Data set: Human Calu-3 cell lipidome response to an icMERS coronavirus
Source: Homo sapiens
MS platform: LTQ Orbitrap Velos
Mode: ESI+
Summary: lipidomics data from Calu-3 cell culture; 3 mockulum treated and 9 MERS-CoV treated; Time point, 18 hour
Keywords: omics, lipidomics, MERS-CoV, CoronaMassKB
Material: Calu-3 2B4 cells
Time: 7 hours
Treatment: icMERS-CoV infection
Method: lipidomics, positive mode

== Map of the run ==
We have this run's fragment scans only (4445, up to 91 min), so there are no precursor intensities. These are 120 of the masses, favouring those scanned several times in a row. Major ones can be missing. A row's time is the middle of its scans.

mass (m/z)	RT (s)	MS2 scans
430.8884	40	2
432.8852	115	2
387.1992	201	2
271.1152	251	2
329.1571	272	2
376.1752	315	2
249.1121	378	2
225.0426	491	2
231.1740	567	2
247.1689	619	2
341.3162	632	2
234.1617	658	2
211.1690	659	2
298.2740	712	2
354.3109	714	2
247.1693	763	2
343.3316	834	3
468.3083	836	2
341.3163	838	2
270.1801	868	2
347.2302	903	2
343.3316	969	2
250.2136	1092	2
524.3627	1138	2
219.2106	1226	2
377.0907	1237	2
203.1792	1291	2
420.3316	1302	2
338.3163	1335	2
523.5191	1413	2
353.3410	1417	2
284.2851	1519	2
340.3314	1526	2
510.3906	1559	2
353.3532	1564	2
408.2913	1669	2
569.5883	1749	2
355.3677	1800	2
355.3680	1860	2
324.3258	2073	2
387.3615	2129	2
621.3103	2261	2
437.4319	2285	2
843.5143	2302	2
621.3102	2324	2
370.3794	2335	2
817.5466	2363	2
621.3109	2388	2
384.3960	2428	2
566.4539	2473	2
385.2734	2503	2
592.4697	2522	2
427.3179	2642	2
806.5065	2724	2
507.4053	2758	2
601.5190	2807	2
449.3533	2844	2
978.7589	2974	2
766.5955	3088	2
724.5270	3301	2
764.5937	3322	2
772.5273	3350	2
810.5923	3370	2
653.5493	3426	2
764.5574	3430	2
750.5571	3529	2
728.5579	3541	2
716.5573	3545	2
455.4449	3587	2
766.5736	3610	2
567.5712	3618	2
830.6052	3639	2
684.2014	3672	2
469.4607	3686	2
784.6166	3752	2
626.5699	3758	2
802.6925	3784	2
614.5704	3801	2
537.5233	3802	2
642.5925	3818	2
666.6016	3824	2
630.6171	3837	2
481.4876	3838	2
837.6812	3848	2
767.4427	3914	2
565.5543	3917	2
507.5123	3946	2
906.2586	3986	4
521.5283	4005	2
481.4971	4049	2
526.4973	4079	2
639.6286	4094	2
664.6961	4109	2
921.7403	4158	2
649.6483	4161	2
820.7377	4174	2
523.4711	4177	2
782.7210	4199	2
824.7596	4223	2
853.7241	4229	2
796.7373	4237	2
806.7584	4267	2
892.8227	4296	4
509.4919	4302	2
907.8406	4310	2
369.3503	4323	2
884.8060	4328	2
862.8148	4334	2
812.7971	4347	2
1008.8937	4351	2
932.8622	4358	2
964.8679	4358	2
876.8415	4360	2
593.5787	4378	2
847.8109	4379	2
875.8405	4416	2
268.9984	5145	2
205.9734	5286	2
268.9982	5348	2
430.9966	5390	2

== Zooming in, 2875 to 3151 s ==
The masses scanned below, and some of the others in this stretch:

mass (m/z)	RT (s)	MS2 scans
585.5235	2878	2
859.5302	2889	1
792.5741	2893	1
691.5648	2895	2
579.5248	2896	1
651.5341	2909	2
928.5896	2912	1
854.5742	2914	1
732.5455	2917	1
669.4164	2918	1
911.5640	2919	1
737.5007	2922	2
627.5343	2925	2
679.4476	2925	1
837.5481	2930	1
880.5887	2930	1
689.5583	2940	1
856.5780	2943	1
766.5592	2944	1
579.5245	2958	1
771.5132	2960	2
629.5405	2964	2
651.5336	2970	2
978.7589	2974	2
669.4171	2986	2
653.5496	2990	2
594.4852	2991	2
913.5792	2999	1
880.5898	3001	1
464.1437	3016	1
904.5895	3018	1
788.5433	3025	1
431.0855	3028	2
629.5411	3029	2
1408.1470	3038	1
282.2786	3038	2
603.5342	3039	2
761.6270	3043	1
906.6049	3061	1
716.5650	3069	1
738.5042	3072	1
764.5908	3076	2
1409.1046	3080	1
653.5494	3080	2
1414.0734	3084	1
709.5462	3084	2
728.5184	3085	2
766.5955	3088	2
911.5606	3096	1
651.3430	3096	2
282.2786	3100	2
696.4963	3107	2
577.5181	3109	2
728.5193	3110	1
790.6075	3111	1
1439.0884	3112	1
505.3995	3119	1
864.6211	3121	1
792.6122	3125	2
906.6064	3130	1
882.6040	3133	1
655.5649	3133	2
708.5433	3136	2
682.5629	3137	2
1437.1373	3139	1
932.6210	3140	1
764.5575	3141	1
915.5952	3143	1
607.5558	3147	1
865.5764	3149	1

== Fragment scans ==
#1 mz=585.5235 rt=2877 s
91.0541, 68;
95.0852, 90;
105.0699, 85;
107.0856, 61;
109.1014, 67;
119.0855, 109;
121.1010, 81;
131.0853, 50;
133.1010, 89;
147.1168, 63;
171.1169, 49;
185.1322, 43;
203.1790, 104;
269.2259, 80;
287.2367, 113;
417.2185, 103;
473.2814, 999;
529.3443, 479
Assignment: Tentative composition C39H69O3+. This scan alone may not settle the call. Much of the strong signal is not assigned to this ion.

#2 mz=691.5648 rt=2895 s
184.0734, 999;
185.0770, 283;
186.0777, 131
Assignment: Likely inorganic or metal-containing ion. This scan alone may not settle the call. Estimated probability 0.78.

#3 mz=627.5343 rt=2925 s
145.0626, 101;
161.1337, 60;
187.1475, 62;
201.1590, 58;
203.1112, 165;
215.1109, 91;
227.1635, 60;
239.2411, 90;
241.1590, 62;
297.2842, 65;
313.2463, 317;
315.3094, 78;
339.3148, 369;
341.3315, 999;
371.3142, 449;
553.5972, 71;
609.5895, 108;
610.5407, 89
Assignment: Composition C41H71O4+; not identified further. This scan alone may not settle the call. Much of the strong signal is not assigned to this ion.

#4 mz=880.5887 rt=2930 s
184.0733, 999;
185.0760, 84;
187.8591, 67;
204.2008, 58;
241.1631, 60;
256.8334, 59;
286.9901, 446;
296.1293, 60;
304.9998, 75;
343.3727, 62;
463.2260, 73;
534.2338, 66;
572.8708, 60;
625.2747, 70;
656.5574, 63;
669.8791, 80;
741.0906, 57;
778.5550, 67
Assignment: Level 3: PC 44:11 | C52H82NO8P | [M+H]+.
Annotated peaks:
  184.0733: C5H15NO4P+
  296.1293: C18H18NO3+
  778.5550: C48H77NO5P+ (C4H6O3 lost)

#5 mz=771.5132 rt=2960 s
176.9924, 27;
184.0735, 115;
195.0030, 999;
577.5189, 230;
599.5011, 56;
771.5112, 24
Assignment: Tentative composition C40H77NaO10P+.
Annotated peaks:
  195.0030: C3H9NaO6P+
  771.5112: C40H77NaO10P+ precursor

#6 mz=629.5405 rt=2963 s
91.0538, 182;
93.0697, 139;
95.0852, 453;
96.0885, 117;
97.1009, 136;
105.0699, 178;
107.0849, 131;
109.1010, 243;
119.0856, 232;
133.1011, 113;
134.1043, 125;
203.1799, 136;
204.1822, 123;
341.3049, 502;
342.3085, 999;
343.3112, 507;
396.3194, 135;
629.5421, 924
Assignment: Tentative composition C41H71O4+. The selected precursor is its M+2 isotope peak. Estimated probability 0.76.

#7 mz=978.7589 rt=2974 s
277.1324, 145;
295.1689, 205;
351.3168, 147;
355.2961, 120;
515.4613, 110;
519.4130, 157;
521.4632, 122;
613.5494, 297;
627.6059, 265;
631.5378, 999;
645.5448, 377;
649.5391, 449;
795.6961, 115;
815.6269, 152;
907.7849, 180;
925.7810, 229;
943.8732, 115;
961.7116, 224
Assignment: Tentative composition C57H104NO11+. Estimated probability 0.75. Class: Glycerolipids. This scan alone may not settle the call.
Annotated peaks:
  295.1689: C20H23O2+
  515.4613: C38H59+
  627.6059: C43H79O2+
  645.5448: C41H73O5+
  649.5391: C40H73O6+

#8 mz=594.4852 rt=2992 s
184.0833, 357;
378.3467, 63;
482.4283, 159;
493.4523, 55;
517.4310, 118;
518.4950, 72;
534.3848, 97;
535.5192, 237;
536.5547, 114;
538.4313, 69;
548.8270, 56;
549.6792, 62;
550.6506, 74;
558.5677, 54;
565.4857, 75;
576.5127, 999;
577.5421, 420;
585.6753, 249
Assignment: Composition C32H69NO6P+; not identified further. This scan alone may not settle the call.

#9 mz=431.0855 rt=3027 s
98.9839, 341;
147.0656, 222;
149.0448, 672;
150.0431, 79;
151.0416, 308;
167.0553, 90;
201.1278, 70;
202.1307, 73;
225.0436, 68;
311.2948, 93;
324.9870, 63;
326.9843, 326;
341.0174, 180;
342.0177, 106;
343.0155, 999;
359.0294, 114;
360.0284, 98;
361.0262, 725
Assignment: Likely metal adduct ion. Estimated probability 0.54.

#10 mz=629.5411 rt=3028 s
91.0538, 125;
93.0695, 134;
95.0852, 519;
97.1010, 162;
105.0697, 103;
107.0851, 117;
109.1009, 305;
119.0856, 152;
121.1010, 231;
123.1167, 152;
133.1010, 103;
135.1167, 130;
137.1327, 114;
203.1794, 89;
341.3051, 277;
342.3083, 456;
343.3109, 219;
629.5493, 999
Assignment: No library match. No formula scored well. By mass alone: 137.1327 C10H17+, 135.1167 C10H15+, 133.1010 C10H13+, 123.1167 C9H15+, 121.1010 C9H13+, 119.0856 C9H11+, 109.1009 C8H13+, 107.0851 C8H11+, 105.0697 C8H9+, 97.1010 C7H13+, 95.0852 C7H11+, 93.0695 C7H9+, 91.0538 C7H7+.

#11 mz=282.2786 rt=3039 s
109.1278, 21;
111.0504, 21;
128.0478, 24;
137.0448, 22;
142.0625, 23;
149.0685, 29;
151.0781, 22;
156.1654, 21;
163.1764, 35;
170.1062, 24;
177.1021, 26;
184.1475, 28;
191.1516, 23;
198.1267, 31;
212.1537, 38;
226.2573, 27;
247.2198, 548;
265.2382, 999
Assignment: Tentative composition C18H36NO+.

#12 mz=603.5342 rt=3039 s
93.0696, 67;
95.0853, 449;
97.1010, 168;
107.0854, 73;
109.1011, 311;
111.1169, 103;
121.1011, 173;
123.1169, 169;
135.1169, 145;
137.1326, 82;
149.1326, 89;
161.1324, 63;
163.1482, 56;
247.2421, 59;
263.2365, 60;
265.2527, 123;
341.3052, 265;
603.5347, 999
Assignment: C39H71O4+; most likely C39H72O5 as [M+H-H2O]+. No structure assigned. Estimated probability 0.90. Class: Glycerolipids.
Annotated peaks:
  93.0696: C7H9+
  95.0853: C7H11+
  97.1010: C7H13+
  107.0854: C8H11+
  109.1011: C8H13+
  111.1169: C8H15+
  121.1011: C9H13+
  123.1169: C9H15+
  135.1169: C10H15+
  137.1326: C10H17+
  149.1326: C11H17+
  161.1324: C12H17+
  163.1482: C12H19+
  247.2421: C18H31+
  263.2365: C18H31O+
  265.2527: C18H33O+
  341.3052: C21H41O3+
  603.5347: C39H71O4+ precursor

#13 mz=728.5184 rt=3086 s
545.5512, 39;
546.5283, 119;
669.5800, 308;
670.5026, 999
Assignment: Composition C38H76NNaO8P+; not identified further. This scan alone may not settle the call. Much of the strong signal is not assigned to this ion.

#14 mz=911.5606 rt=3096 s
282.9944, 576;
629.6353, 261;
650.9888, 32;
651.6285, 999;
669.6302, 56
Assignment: C47H85NaO13P+; most likely C47H85O13P as [M+Na]+. No structure assigned. This scan alone may not settle the call. Estimated probability 0.75.
Annotated peaks:
  651.6285: C42H83O4+

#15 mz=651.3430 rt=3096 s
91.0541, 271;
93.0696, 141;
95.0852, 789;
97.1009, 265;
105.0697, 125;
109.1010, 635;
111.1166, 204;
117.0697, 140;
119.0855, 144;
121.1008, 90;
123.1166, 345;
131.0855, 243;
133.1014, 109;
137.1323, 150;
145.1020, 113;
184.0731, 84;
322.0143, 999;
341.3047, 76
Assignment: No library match. No formula scored well. By mass alone: 137.1323 C10H17+, 133.1014 C10H13+, 131.0855 C10H11+, 123.1166 C9H15+, 121.1008 C9H13+, 119.0855 C9H11+, 117.0697 C9H9+, 111.1166 C8H15+, 109.1010 C8H13+, 105.0697 C8H9+, 97.1009 C7H13+, 95.0852 C7H11+, 93.0696 C7H9+, 91.0541 C7H7+.

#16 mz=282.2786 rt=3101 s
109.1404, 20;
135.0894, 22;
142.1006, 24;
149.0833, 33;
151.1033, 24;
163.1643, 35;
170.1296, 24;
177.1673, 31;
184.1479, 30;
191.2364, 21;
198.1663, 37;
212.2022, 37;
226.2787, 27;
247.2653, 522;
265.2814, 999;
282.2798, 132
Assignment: Tentative composition C18H36NO+. Much of the strong signal is not assigned to this ion.

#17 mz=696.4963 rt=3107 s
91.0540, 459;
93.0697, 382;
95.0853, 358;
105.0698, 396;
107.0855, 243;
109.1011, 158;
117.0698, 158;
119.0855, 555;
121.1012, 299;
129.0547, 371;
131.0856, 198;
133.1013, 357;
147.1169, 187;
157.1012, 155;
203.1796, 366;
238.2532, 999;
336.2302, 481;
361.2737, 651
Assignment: C39H71NO7P+; most likely C39H70NO7P as [M+H]+. No structure assigned. Estimated probability 0.99. Class: Glycerophospholipids.
Annotated peaks:
  91.0540: C7H7+
  93.0697: C7H9+
  95.0853: C7H11+
  105.0698: C8H9+
  107.0855: C8H11+
  109.1011: C8H13+
  117.0698: C9H9+
  119.0855: C9H11+
  121.1012: C9H13+
  129.0547: C6H9O3+
  131.0856: C10H11+
  133.1013: C10H13+
  147.1169: C11H15+
  157.1012: C12H13+
  203.1796: C15H23+
  238.2532: C16H32N+
  336.2302: C16H35NO4P+
  361.2737: C23H37O3+

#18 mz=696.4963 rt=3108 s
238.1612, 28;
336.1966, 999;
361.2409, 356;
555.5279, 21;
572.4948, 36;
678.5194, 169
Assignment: C39H71NO7P+; most likely C39H70NO7P as [M+H]+. No structure assigned. This scan alone may not settle the call. Estimated probability 0.93.
Annotated peaks:
  336.1966: C22H26NO2+
  361.2409: C25H31NO+•

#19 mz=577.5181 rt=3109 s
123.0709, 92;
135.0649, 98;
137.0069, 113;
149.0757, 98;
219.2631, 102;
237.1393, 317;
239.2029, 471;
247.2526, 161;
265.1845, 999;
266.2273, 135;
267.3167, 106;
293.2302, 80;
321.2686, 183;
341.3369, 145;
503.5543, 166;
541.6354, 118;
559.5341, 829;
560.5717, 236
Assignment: Composition C37H69O4+; not identified further. This scan alone may not settle the call.

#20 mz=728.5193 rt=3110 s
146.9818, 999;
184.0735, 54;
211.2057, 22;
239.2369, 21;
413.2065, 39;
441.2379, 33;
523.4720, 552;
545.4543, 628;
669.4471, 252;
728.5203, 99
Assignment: C38H76NNaO8P+; most likely C38H76NO8P as [M+Na]+. No structure assigned. Estimated probability 0.90. Class: Glycerophospholipids.
Annotated peaks:
  146.9818: C2H5NaO4P+
  669.4471: C35H67NaO8P+ (C3H9N lost)
  728.5203: C38H76NNaO8P+ precursor

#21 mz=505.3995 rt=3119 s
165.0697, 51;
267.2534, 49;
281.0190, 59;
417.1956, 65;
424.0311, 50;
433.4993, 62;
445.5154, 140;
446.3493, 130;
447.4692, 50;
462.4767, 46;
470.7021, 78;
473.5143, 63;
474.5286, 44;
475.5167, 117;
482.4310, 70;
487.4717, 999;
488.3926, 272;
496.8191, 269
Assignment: Tentative composition C30H53N2O4+. This scan alone may not settle the call.

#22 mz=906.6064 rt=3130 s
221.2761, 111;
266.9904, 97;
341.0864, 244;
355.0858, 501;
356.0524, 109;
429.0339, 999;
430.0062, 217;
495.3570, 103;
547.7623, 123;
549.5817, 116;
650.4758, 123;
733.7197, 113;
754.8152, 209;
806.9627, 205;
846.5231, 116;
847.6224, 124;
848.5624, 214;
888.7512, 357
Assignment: Tentative composition C47H89NO13P+. This ion alone may not settle the call.

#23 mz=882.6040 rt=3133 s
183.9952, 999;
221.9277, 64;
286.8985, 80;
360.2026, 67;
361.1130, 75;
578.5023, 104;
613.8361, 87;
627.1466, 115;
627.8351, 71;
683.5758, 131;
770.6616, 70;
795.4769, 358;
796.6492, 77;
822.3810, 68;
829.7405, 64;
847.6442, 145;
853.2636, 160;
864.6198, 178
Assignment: Tentative composition C45H89NO13P+. This ion alone may not settle the call. Estimated probability 0.83.
Annotated peaks:
  360.2026: C17H30NO7+
  683.5758: C41H80O5P+ (C4H9NO8 lost)

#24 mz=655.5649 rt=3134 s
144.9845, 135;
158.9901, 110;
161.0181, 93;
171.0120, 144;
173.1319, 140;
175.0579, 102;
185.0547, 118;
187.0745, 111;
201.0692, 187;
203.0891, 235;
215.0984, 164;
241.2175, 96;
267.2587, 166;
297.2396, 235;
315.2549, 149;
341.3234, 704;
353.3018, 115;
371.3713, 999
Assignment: Composition C43H75O4+; not identified further. This scan alone may not settle the call.

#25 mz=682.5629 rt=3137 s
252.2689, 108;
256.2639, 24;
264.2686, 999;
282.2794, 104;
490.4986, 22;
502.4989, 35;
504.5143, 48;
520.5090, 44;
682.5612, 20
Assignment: Likely the lipid HexCer 34:1;O2 (C40H77NO8, [M+H-H2O]+). Estimated probability 0.81.
Annotated peaks:
  252.2689: C17H34N+
  264.2686: C18H34N+
  282.2794: C18H36NO+
  504.5143: C34H66NO+ (C6H10O6 lost)
  520.5090: C34H66NO2+ (C6H10O5 lost)
  682.5612: C40H76NO7+ precursor

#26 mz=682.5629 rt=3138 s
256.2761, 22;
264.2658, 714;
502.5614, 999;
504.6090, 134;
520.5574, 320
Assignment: Likely inorganic or metal-containing ion. Estimated probability 0.80.

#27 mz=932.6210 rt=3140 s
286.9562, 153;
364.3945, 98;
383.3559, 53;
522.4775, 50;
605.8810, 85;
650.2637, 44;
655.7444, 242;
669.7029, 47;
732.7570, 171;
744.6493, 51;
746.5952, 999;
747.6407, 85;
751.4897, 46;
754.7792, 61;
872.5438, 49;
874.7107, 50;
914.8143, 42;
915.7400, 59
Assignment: Tentative composition C49H91NO13P+. Estimated probability 0.58.
Annotated peaks:
  364.3945: C25H50N+
  744.6493: C47H86NO5+ (C2H5O8P lost)
  746.5952: C45H80NO7+ (C4H11O6P lost)
  747.6407: C47H88O4P+ (C2H3NO9 lost)

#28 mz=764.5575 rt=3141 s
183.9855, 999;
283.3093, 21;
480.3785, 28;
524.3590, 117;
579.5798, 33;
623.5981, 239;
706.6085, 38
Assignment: Tentative composition C44H79NO7P+. This scan alone may not settle the call. Much of the strong signal is not assigned to this ion.

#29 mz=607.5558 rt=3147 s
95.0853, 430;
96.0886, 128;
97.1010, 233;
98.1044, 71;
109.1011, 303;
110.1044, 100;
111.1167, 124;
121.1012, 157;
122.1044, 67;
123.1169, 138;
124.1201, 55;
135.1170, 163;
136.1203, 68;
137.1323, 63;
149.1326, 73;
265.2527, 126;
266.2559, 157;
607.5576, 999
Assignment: Tentative composition C39H73O4+.

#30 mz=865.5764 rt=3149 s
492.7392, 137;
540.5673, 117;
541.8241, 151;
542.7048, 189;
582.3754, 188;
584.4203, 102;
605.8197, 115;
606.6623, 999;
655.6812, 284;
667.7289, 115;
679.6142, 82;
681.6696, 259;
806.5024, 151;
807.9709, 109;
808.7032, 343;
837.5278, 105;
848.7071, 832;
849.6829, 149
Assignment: Tentative composition C45H86O13P+. This ion alone may not settle the call. Much of the strong signal is not assigned to this ion.

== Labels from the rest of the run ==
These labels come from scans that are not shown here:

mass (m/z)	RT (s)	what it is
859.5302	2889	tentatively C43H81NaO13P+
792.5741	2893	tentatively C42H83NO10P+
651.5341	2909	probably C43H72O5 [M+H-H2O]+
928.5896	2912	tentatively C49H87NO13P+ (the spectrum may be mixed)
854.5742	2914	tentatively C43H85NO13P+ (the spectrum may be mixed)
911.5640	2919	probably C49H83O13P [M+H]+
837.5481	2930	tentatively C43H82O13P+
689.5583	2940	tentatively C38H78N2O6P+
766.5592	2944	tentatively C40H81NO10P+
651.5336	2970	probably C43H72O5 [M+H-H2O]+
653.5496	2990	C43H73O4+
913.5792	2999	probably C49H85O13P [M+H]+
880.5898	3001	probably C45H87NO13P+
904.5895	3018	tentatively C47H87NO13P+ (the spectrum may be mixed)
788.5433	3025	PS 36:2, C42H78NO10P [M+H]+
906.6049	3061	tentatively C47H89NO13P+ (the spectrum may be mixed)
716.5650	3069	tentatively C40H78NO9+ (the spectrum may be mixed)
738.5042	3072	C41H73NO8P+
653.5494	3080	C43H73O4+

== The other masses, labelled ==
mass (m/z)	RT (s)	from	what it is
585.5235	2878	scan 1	tentatively C39H69O3+ (the spectrum may be mixed)
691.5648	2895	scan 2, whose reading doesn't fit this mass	unlabelled
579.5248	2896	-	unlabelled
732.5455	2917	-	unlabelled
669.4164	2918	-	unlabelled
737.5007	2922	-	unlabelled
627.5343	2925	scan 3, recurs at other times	probably C41H71O4+ (the spectrum may be mixed) (perhaps background, or a peak's tail)
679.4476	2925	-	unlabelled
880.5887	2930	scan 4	PC 44:11, C52H82NO8P [M+H]+
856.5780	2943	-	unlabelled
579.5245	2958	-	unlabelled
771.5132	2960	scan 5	tentatively C40H77NaO10P+
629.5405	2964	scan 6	perhaps an isotope peak of C41H71O4+
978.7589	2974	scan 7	tentatively C57H104NO11+
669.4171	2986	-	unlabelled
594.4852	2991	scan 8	probably C32H69NO6P+
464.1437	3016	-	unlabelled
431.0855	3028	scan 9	probably a metal adduct ion
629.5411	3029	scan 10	unlabelled
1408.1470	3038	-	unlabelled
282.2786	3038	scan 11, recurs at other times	tentatively C18H36NO+ (perhaps background, or a peak's tail)
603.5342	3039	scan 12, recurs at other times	probably C39H72O5 [M+H-H2O]+ (perhaps background, or a peak's tail)
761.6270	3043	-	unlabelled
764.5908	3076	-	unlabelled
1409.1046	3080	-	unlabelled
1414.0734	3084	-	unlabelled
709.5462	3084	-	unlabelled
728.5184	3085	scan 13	probably C38H76NNaO8P+ (the spectrum may be mixed)
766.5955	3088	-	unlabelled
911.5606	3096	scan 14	probably C47H85O13P [M+Na]+
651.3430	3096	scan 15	unlabelled
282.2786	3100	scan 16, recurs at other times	tentatively C18H36NO+ (the spectrum may be mixed) (perhaps background, or a peak's tail)
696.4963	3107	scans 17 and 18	probably C39H70NO7P [M+H]+
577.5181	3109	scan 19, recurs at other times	probably C37H69O4+ (perhaps background, or a peak's tail)
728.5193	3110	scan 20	probably C38H76NO8P [M+Na]+
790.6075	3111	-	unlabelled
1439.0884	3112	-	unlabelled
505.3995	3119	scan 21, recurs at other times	tentatively C30H53N2O4+ (perhaps background, or a peak's tail)
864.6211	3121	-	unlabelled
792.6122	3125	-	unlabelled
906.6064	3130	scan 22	tentatively C47H89NO13P+
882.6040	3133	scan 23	tentatively C45H89NO13P+
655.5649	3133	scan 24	probably C43H75O4+
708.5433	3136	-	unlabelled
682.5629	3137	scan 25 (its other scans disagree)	likely HexCer 34:1;O2, C40H77NO8 [M+H-H2O]+
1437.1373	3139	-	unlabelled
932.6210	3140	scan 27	tentatively C49H91NO13P+
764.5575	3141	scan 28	tentatively C44H79NO7P+ (the spectrum may be mixed)
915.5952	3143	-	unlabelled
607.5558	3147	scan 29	perhaps an isotope peak of C39H73O4+
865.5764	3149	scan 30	tentatively C45H86O13P+ (the spectrum may be mixed)